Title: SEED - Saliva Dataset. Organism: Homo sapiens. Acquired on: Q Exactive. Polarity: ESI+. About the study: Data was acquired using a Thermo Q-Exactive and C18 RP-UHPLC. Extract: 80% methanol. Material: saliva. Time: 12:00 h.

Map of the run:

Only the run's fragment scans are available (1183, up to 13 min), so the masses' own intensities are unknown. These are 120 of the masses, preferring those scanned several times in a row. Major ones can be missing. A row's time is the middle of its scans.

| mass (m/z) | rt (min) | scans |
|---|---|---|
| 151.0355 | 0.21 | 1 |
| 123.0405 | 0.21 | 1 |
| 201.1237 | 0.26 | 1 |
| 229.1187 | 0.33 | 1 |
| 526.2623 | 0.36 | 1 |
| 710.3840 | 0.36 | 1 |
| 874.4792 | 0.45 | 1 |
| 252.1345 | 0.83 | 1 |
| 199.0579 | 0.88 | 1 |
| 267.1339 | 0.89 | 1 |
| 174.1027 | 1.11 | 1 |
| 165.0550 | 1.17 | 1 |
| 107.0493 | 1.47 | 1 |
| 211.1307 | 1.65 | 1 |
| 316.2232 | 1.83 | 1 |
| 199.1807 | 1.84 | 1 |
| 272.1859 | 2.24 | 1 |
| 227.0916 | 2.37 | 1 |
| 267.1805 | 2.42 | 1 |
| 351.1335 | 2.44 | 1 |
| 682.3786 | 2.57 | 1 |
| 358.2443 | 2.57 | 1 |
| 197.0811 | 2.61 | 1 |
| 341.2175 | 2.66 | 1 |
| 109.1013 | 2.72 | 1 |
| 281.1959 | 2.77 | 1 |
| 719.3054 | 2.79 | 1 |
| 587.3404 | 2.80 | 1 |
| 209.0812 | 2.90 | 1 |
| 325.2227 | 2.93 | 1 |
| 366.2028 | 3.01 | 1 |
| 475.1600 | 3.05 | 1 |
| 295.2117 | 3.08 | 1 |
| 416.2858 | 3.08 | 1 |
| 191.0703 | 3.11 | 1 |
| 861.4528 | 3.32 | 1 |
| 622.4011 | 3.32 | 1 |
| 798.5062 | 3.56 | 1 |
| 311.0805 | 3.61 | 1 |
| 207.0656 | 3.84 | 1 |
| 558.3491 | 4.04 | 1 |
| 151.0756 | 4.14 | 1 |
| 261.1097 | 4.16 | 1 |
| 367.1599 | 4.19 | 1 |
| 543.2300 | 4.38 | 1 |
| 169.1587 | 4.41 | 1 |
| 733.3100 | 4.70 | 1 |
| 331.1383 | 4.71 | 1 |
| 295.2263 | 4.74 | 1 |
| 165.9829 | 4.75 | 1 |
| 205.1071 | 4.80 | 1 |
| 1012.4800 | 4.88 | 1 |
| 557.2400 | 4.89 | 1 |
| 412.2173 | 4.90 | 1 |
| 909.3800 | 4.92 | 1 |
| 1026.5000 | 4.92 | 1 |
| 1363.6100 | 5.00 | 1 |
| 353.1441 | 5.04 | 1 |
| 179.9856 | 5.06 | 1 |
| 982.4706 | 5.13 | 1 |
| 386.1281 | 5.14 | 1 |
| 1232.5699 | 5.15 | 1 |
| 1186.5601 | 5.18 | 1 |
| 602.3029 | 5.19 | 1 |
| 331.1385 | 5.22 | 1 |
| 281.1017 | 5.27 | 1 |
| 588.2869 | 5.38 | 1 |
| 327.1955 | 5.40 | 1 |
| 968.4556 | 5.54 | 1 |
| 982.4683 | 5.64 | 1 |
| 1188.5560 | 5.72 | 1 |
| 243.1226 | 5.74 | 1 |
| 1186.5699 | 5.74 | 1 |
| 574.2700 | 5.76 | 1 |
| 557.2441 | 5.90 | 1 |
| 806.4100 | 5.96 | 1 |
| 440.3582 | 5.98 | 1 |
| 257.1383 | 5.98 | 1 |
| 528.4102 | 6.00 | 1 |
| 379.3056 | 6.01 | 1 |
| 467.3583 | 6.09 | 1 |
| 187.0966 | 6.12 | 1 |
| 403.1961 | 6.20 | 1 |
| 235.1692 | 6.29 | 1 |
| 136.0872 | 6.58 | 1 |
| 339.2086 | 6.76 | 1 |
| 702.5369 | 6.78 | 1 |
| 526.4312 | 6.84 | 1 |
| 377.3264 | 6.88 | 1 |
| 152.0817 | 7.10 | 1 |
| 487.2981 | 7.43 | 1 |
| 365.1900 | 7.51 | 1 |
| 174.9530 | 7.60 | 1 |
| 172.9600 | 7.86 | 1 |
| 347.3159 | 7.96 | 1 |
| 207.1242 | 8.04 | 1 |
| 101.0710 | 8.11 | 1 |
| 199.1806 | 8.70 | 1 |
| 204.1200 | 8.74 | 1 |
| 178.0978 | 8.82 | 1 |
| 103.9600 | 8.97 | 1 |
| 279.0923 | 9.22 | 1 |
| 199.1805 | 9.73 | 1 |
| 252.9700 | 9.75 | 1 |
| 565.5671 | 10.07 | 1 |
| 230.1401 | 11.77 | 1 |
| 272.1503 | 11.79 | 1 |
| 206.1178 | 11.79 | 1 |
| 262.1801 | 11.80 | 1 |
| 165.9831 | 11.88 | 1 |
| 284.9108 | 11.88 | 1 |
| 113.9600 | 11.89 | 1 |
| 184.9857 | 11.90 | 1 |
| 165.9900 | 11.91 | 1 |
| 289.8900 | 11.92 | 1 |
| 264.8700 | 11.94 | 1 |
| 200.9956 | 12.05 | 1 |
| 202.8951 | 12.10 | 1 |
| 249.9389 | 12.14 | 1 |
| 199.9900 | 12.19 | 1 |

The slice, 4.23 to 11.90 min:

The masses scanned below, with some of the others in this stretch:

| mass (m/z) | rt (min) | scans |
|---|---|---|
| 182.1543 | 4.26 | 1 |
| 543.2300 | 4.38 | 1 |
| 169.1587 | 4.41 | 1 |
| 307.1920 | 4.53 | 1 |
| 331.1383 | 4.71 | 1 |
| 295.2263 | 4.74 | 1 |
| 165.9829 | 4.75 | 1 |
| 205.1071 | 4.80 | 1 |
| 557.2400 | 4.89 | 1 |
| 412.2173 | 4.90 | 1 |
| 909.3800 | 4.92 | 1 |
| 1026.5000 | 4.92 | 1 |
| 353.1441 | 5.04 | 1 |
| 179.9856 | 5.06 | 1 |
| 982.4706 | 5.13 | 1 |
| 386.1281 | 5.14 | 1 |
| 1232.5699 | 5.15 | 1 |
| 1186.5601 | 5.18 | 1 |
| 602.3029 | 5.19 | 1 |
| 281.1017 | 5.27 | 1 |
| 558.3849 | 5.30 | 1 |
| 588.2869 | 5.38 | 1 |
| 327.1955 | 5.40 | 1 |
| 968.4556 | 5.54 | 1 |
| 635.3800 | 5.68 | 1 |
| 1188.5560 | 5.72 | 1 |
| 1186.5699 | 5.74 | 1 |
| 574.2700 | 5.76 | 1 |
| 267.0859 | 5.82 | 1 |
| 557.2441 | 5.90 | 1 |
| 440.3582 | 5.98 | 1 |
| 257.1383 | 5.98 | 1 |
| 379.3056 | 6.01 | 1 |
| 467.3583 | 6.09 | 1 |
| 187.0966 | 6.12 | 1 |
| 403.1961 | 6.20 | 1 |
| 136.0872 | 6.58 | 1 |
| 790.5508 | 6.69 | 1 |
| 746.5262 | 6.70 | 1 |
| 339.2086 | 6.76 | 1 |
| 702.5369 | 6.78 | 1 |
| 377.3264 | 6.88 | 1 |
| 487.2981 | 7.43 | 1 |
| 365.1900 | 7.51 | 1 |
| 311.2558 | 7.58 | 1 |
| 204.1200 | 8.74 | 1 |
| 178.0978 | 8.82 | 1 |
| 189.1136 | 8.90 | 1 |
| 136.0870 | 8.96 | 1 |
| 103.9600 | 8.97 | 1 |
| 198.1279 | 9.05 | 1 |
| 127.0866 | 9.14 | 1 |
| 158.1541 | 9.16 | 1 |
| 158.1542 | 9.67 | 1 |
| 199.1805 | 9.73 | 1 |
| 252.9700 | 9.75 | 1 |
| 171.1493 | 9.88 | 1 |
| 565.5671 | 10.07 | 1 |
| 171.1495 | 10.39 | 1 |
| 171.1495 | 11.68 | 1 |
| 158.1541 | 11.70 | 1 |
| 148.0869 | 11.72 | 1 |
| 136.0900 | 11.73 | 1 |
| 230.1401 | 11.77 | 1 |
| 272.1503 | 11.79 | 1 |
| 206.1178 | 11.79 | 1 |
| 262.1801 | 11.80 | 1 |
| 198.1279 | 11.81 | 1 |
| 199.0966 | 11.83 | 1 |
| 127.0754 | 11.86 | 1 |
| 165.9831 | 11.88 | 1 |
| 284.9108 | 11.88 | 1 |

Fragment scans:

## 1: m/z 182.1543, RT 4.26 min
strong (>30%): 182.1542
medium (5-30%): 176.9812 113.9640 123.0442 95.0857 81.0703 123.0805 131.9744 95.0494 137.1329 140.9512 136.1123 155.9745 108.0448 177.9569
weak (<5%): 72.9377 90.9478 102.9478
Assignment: Best ion formula, uncertain: C11H20NO+. This ion alone may not settle the call.

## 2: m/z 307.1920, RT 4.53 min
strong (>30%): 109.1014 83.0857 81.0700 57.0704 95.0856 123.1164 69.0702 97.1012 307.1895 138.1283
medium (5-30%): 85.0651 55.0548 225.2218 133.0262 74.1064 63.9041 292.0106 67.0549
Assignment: Candidate ion formulas, none certain: C19H23N4+, score 0.70. Assuming C19H23N4+: peaks explained: 138.1283 C9H16N+, 123.1164 C9H15+, 109.1014 C8H13+, 97.1012 C7H13+, 95.0856 C7H11+, 83.0857 C6H11+, 81.0700 C6H9+, 69.0702 C5H9+, 67.0549 C5H7+, 57.0704 C4H9+, 55.0548 C4H7+.

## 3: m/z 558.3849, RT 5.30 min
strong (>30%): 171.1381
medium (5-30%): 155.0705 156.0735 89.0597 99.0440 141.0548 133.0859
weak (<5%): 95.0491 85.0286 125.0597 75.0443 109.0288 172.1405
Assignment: [M+NH4]+ of C26H52O11; best candidate, uncertain: CCCCCCCC(=O)OCCOCCOCCOCCOCCOCCOCCOCCOCCO. Confidence 0.69.
Fragment ions: m/z 85.0286 C4H5O2+ | m/z 89.0597 C4H9O2+ | m/z 95.0491 C6H7O+ | m/z 99.0440 C5H7O2+ | m/z 133.0859 C6H13O3+ | m/z 141.0548 C7H9O3+ | m/z 155.0705 C8H11O3+ | m/z 171.1381 C10H19O2+
Candidates for C26H52O11 [M+NH4]+, with the chance of each: CCCCCCCC(=O)OCCOCCOCCOCCOCCOCCOCCOCCOCCO, p=69% | CCCCC(CC)C(=O)OCCOCCOCCOCCOCCOCCOCCOCCOCCO, p=5% | something else, p=26%

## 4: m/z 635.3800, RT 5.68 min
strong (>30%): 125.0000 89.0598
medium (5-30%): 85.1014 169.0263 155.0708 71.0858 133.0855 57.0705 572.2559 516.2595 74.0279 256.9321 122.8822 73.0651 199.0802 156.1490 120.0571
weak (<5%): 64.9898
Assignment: Low-mass fragments fit 155.0708 C8H11O3+, 89.0598 C4H9O2+, 85.1014 C6H13+, 73.0651 C4H9O+, 71.0858 C5H11+, 57.0705 C4H9+. Commonly read as 89.0598 (polyethylene glycol unit), though other structures fit.

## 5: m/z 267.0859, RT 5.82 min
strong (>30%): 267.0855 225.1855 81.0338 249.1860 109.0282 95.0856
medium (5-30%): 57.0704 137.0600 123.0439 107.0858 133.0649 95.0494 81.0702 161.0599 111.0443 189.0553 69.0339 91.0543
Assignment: Mass differences fit C6H8O6 to 91.0543. Low-mass fragments fit 123.0439 C7H7O2+, 111.0443 C6H7O2+, 109.0282 C6H5O2+, 107.0858 C8H11+, 95.0856 C7H11+, 95.0494 C6H7O+, 91.0543 C7H7+, 81.0702 C6H9+, 81.0338 C5H5O+, 69.0339 C4H5O+, 57.0704 C4H9+. Commonly read as 91.0543 (benzyl or tropylium), though other structures fit.

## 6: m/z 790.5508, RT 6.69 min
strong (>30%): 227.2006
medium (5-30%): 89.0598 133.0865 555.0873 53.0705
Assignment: [M+NH4]+ of C38H76O15; a weak lead is CCCCCCCCCCCC(=O)OCCOCCOCCOCCOCCOCCOCCOCCOCCOCCOCCOCCOCCO or something close to it. Confidence 0.62.
Fragment ions: m/z 89.0598 C4H9O2+ | m/z 133.0865 C6H13O3+ | m/z 227.2006 C14H27O2+

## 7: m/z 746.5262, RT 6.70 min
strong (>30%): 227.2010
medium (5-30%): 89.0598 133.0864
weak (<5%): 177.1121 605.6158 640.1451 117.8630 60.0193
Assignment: [M+NH4]+ of C36H72O14; a weak lead is CCCCCCCCCCCC(=O)OCCOCCOCCOCCOCCOCCOCCOCCOCCOCCOCCOCCO or something close to it. Confidence 0.70. Likely class: Fatty Acyls.
Fragment ions: m/z 89.0598 C4H9O2+ | m/z 133.0864 C6H13O3+ | m/z 227.2010 C14H27O2+

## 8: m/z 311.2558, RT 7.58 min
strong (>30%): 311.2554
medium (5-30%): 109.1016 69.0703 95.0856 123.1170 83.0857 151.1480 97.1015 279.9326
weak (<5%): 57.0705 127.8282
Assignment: Low-mass fragments fit 109.1016 C8H13+, 97.1015 C7H13+, 95.0856 C7H11+, 83.0857 C6H11+, 69.0703 C5H9+, 57.0705 C4H9+.

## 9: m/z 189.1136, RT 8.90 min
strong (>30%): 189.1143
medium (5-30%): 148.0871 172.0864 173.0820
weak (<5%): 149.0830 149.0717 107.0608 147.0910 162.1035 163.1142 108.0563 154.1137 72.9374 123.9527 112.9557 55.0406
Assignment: The ion is C10H13N4+. Confidence 1.00.
Fragment ions: m/z 107.0608 C6H7N2+ (loss of C4H6N2) | m/z 108.0563 C5H6N3+ (loss of C5H7N) | m/z 147.0910 C9H11N2+ (loss of CH2N2) | m/z 148.0871 C8H10N3+ (loss of C2H3N) | m/z 149.0830 C7H9N4+ (loss of C3H4) | m/z 162.1035 C9H12N3+ (loss of HCN) | m/z 172.0864 C10H10N3+ (loss of NH3) | m/z 173.0820 C9H9N4+ (loss of CH4) | m/z 189.1143 C10H13N4+ precursor

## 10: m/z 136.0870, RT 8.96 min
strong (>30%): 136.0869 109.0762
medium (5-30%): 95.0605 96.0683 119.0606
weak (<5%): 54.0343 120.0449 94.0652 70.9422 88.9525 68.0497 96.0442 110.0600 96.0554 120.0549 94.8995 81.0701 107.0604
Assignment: The ion is C7H10N3+. Confidence 1.00.
Fragment ions: m/z 54.0343 C3H4N+ (loss of C4H6N2) | m/z 94.0652 C6H8N+ (loss of CH2N2) | m/z 95.0605 C5H7N2+ (loss of C2H3N) | m/z 109.0762 C6H9N2+ (loss of HCN) | m/z 119.0606 C7H7N2+ (loss of NH3) | m/z 136.0869 C7H10N3+ precursor

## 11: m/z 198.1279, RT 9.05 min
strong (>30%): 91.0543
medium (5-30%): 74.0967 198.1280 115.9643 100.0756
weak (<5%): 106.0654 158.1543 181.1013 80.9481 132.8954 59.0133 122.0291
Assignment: The ion is C14H16N+. Confidence 1.00.
Fragment ions: m/z 91.0543 C7H7+ (loss of C7H9N) | m/z 106.0654 C7H8N+ (loss of C7H8) | m/z 181.1013 C14H13+ (loss of NH3) | m/z 198.1280 C14H16N+ precursor

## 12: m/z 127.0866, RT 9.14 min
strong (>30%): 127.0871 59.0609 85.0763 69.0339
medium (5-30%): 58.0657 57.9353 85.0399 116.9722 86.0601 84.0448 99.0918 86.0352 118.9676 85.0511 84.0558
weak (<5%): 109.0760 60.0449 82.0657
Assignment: C6H11N2O+; most likely C6H10N2O as [M+H]+. No structure assigned. Confidence 0.91.
Fragment ions: m/z 58.0657 C3H8N+ (loss of C3H3NO) | m/z 59.0609 C2H7N2+ (loss of C4H4O) | m/z 60.0449 C2H6NO+ (loss of C4H5N) | m/z 69.0339 C4H5O+ (loss of C2H6N2) | m/z 82.0657 C5H8N+ (loss of CH3NO) | m/z 84.0448 C4H6NO+ (loss of C2H5N) | m/z 85.0399 C3H5N2O+ (loss of C3H6) | m/z 85.0763 C4H9N2+ (loss of C2H2O) | m/z 86.0601 C4H8NO+ (loss of C2H3N) | m/z 99.0918 C5H11N2+ (loss of CO) | m/z 109.0760 C6H9N2+ (loss of H2O) | m/z 127.0871 C6H11N2O+ precursor
Candidates for C6H10N2O [M+H]+, with the chance of each: 2,4-dimethyl-4,5-dihydro-1H-pyrimidin-6-one, CC1=NC(C)CC(=O)N1, p=45% | 2-methyl-1,4,5,6-tetrahydro-1,3-diazepin-7-one, CC1=NCCCC(=O)N1, p=6% | something else, p=49%

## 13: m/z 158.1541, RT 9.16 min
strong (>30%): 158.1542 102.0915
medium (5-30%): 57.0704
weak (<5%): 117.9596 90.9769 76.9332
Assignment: The ion is C9H20NO+. May be an in-source fragment. Confidence 1.00.
Fragment ions: m/z 57.0704 C4H9+ (loss of C5H11NO) | m/z 102.0915 C5H12NO+ (loss of C4H8) | m/z 158.1542 C9H20NO+ precursor

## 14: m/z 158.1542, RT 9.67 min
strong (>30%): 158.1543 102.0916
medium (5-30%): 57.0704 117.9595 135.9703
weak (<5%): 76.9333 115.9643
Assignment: The ion is C9H20NO+. May be an in-source fragment. Confidence 0.97.
Fragment ions: m/z 57.0704 C4H9+ (loss of C5H11NO) | m/z 102.0916 C5H12NO+ (loss of C4H8) | m/z 158.1543 C9H20NO+ precursor

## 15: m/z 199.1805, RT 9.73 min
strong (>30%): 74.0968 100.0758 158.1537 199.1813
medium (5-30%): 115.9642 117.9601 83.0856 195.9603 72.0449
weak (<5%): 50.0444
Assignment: The ion is C11H23N2O+. Confidence 0.99. Likely class: Organic carbonic acids and derivatives.
Fragment ions: m/z 72.0449 C3H6NO+ (loss of C8H17N) | m/z 74.0968 C4H12N+ (loss of C7H11NO) | m/z 83.0856 C6H11+ (loss of C5H12N2O) | m/z 100.0758 C5H10NO+ (loss of C6H13N) | m/z 158.1537 C9H20NO+ (loss of C2H3N) | m/z 199.1813 C11H23N2O+ precursor

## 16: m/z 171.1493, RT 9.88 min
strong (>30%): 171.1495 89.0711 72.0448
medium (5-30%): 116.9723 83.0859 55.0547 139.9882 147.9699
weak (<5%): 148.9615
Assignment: C9H19N2O+; most likely C9H18N2O as [M+H]+. No structure assigned. Confidence 0.97.
Fragment ions: m/z 55.0547 C4H7+ (loss of C5H12N2O) | m/z 72.0448 C3H6NO+ (loss of C6H13N) | m/z 83.0859 C6H11+ (loss of C3H8N2O) | m/z 89.0711 C3H9N2O+ (loss of C6H10) | m/z 171.1495 C9H19N2O+ precursor
Candidates for C9H18N2O [M+H]+, with the chance of each: 3-Cyclohexyl-1,1-dimethylurea, CN(C)C(=O)NC1CCCCC1, p=29% | something else, p=71%

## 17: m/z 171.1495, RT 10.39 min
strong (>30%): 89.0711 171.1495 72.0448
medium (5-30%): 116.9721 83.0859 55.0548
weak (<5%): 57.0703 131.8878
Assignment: C9H19N2O+; most likely C9H18N2O as [M+H]+. No structure assigned. Confidence 0.93.
Fragment ions: m/z 55.0548 C4H7+ (loss of C5H12N2O) | m/z 57.0703 C4H9+ (loss of C5H10N2O) | m/z 72.0448 C3H6NO+ (loss of C6H13N) | m/z 83.0859 C6H11+ (loss of C3H8N2O) | m/z 89.0711 C3H9N2O+ (loss of C6H10) | m/z 171.1495 C9H19N2O+ precursor
Candidates for C9H18N2O [M+H]+, with the chance of each: 3-Cyclohexyl-1,1-dimethylurea, CN(C)C(=O)NC1CCCCC1, p=44% | something else, p=56%

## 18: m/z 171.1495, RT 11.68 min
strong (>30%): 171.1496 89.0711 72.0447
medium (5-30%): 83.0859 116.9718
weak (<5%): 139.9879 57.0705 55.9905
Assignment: C9H19N2O+; most likely C9H18N2O as [M+H]+. No structure assigned. Confidence 0.96.
Fragment ions: m/z 57.0705 C4H9+ (loss of C5H10N2O) | m/z 72.0447 C3H6NO+ (loss of C6H13N) | m/z 83.0859 C6H11+ (loss of C3H8N2O) | m/z 89.0711 C3H9N2O+ (loss of C6H10) | m/z 171.1496 C9H19N2O+ precursor
Candidates for C9H18N2O [M+H]+, with the chance of each: 3-Cyclohexyl-1,1-dimethylurea, CN(C)C(=O)NC1CCCCC1, p=29% | something else, p=71%

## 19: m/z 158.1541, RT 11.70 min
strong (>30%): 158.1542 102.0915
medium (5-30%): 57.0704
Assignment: C9H20NO+; most likely C9H19NO as [M+H]+. No structure assigned. Confidence 0.98.
Fragment ions: m/z 57.0704 C4H9+ (loss of C5H11NO) | m/z 102.0915 C5H12NO+ (loss of C4H8) | m/z 158.1542 C9H20NO+ precursor

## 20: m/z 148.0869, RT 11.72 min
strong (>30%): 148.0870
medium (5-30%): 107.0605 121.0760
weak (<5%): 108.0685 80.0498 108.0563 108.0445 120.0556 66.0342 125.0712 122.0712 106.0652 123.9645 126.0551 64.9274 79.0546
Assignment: The ion is C8H10N3+. Confidence 1.00.
Fragment ions: m/z 66.0342 C4H4N+ (loss of C4H6N2) | m/z 79.0546 C6H7+ (loss of C2H3N3) | m/z 80.0498 C5H6N+ (loss of C3H4N2) | m/z 106.0652 C7H8N+ (loss of CH2N2) | m/z 107.0605 C6H7N2+ (loss of C2H3N) | m/z 108.0563 C5H6N3+ (loss of C3H4) | m/z 108.0685 C6H8N2+• | m/z 120.0556 C6H6N3+ (loss of C2H4) | m/z 121.0760 C7H9N2+ (loss of HCN) | m/z 122.0712 C6H8N3+ (loss of C2H2) | m/z 148.0870 C8H10N3+ precursor

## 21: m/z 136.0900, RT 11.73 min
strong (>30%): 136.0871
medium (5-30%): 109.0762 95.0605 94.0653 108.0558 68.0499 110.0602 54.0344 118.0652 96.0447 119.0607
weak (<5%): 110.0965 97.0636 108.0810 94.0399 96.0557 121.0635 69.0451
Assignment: The ion is C7H10N3+. Confidence 0.91.
Fragment ions: m/z 54.0344 C3H4N+ (loss of C4H6N2) | m/z 68.0499 C4H6N+ (loss of C3H4N2) | m/z 69.0451 C3H5N2+ (loss of C4H5N) | m/z 94.0399 C4H4N3+ (loss of C3H6) | m/z 94.0653 C6H8N+ (loss of CH2N2) | m/z 95.0605 C5H7N2+ (loss of C2H3N) | m/z 96.0557 C4H6N3+ (loss of C3H4) | m/z 108.0558 C5H6N3+ (loss of C2H4) | m/z 109.0762 C6H9N2+ (loss of HCN) | m/z 119.0607 C7H7N2+ (loss of NH3) | m/z 121.0635 C6H7N3+• | m/z 136.0871 C7H10N3+ precursor

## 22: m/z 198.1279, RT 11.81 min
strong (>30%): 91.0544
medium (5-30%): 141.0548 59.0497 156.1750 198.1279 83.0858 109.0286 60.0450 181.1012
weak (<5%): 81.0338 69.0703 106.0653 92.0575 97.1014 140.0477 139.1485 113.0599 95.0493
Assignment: The ion is C14H16N+. Confidence 1.00.
Fragment ions: m/z 69.0703 C5H9+ (loss of C9H7N) | m/z 83.0858 C6H11+ (loss of C8H5N) | m/z 91.0544 C7H7+ (loss of C7H9N) | m/z 106.0653 C7H8N+ (loss of C7H8) | m/z 181.1012 C14H13+ (loss of NH3) | m/z 198.1279 C14H16N+ precursor

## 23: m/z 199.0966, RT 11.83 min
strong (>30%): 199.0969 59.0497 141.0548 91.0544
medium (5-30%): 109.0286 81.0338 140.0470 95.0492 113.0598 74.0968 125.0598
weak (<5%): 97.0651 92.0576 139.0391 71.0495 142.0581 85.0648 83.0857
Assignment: The ion is C10H15O4+. Confidence 0.99.
Fragment ions: m/z 59.0497 C3H7O+ (loss of C7H8O3) | m/z 71.0495 C4H7O+ (loss of C6H8O3) | m/z 81.0338 C5H5O+ (loss of C5H10O3) | m/z 91.0544 C7H7+ (loss of C3H8O4) | m/z 95.0492 C6H7O+ (loss of C4H8O3) | m/z 97.0651 C6H9O+ (loss of C4H6O3) | m/z 109.0286 C6H5O2+ (loss of C4H10O2) | m/z 113.0598 C6H9O2+ (loss of C4H6O2) | m/z 125.0598 C7H9O2+ (loss of C3H6O2) | m/z 139.0391 C7H7O3+ (loss of C3H8O) | m/z 140.0470 C7H8O3+• | m/z 141.0548 C7H9O3+ (loss of C3H6O) | m/z 199.0969 C10H15O4+ precursor

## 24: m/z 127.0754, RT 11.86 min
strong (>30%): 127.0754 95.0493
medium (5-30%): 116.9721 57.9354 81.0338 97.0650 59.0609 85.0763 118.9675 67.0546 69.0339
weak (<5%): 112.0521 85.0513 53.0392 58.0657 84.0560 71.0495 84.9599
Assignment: The ion is C7H11O2+. May be an in-source fragment. Confidence 1.00.
Fragment ions: m/z 53.0392 C4H5+ (loss of C3H6O2) | m/z 67.0546 C5H7+ (loss of C2H4O2) | m/z 69.0339 C4H5O+ (loss of C3H6O) | m/z 71.0495 C4H7O+ (loss of C3H4O) | m/z 81.0338 C5H5O+ (loss of C2H6O) | m/z 95.0493 C6H7O+ (loss of CH4O) | m/z 97.0650 C6H9O+ (loss of CH2O) | m/z 127.0754 C7H11O2+ precursor

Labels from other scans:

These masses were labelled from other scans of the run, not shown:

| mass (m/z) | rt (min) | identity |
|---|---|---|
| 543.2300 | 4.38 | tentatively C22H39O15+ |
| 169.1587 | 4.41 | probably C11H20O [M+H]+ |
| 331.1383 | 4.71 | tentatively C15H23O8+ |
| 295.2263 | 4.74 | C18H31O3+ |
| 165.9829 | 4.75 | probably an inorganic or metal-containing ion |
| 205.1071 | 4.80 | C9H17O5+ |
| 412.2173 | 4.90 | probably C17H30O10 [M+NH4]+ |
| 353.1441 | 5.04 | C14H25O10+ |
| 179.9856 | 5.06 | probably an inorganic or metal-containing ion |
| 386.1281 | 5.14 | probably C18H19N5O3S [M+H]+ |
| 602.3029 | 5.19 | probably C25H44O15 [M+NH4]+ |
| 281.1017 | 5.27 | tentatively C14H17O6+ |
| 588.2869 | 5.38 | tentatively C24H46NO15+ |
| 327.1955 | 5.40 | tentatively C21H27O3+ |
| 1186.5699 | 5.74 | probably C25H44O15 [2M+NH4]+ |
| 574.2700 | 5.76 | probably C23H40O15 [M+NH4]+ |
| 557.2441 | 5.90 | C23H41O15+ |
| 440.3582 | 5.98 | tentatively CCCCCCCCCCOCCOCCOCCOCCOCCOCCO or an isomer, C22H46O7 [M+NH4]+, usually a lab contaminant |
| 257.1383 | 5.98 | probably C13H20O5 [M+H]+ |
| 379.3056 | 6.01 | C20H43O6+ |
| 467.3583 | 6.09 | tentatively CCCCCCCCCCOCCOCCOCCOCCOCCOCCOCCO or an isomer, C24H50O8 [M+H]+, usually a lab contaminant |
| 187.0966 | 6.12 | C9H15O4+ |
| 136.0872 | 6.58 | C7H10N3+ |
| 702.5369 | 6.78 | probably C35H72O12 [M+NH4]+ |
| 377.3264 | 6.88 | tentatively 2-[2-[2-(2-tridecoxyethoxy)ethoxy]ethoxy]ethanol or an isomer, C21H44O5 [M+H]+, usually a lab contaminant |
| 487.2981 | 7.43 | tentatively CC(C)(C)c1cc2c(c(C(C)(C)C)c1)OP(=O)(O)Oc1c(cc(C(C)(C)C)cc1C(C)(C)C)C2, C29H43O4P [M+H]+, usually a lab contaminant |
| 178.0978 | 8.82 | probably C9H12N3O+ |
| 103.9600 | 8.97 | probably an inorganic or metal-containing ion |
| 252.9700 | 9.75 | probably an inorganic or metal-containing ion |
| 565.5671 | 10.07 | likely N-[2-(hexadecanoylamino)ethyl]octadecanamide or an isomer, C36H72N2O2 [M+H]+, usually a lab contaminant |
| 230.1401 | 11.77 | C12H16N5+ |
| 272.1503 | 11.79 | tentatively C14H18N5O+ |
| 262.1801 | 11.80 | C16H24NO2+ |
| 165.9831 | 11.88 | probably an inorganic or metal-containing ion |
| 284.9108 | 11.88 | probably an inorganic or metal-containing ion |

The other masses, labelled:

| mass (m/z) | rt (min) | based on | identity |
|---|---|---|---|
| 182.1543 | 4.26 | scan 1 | tentatively C11H20NO+ |
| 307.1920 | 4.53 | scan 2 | unassigned |
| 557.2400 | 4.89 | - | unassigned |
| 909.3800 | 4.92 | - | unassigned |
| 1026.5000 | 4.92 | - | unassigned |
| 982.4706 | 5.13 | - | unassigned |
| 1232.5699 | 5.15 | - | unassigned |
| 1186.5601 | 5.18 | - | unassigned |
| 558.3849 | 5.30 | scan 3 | tentatively CCCCCCCC(=O)OCCOCCOCCOCCOCCOCCOCCOCCOCCO, C26H52O11 [M+NH4]+, usually a lab contaminant |
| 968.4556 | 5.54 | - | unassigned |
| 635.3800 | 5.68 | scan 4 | unassigned |
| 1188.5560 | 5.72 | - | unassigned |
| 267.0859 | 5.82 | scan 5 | unassigned |
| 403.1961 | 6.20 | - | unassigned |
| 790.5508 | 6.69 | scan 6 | tentatively CCCCCCCCCCCC(=O)OCCOCCOCCOCCOCCOCCOCCOCCOCCOCCOCCOCCOCCO or an isomer, C38H76O15 [M+NH4]+, usually a lab contaminant |
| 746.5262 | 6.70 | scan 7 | tentatively CCCCCCCCCCCC(=O)OCCOCCOCCOCCOCCOCCOCCOCCOCCOCCOCCOCCO or an isomer, C36H72O14 [M+NH4]+, usually a lab contaminant |
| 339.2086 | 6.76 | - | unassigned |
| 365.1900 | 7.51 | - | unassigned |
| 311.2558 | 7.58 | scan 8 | unassigned |
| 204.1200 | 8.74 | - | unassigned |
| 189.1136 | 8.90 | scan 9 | C10H13N4+ |
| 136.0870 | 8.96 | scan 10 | C7H10N3+ |
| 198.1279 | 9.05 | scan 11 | C14H16N+ |
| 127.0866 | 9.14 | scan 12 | probably C6H10N2O [M+H]+ |
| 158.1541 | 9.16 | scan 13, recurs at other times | C9H20NO+ (perhaps background, or a peak's tail) |
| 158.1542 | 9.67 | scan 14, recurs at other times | C9H20NO+ (perhaps background, or a peak's tail) |
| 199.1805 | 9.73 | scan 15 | C11H23N2O+ |
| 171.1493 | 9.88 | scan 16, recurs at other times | probably C9H18N2O [M+H]+ (perhaps background, or a peak's tail) |
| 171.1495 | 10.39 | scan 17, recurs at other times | probably C9H18N2O [M+H]+ (perhaps background, or a peak's tail) |
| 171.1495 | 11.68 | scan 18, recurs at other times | probably C9H18N2O [M+H]+ (perhaps background, or a peak's tail) |
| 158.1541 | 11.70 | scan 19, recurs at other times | probably C9H19NO [M+H]+ (perhaps background, or a peak's tail) |
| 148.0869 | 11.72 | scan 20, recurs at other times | C8H10N3+ (perhaps background, or a peak's tail) |
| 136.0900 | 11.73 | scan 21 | C7H10N3+ |
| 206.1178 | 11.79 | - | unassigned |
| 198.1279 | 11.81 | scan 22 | C14H16N+ |
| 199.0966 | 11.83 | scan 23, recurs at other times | C10H15O4+ (perhaps background, or a peak's tail) |
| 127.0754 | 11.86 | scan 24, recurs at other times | C7H11O2+ (perhaps background, or a peak's tail) |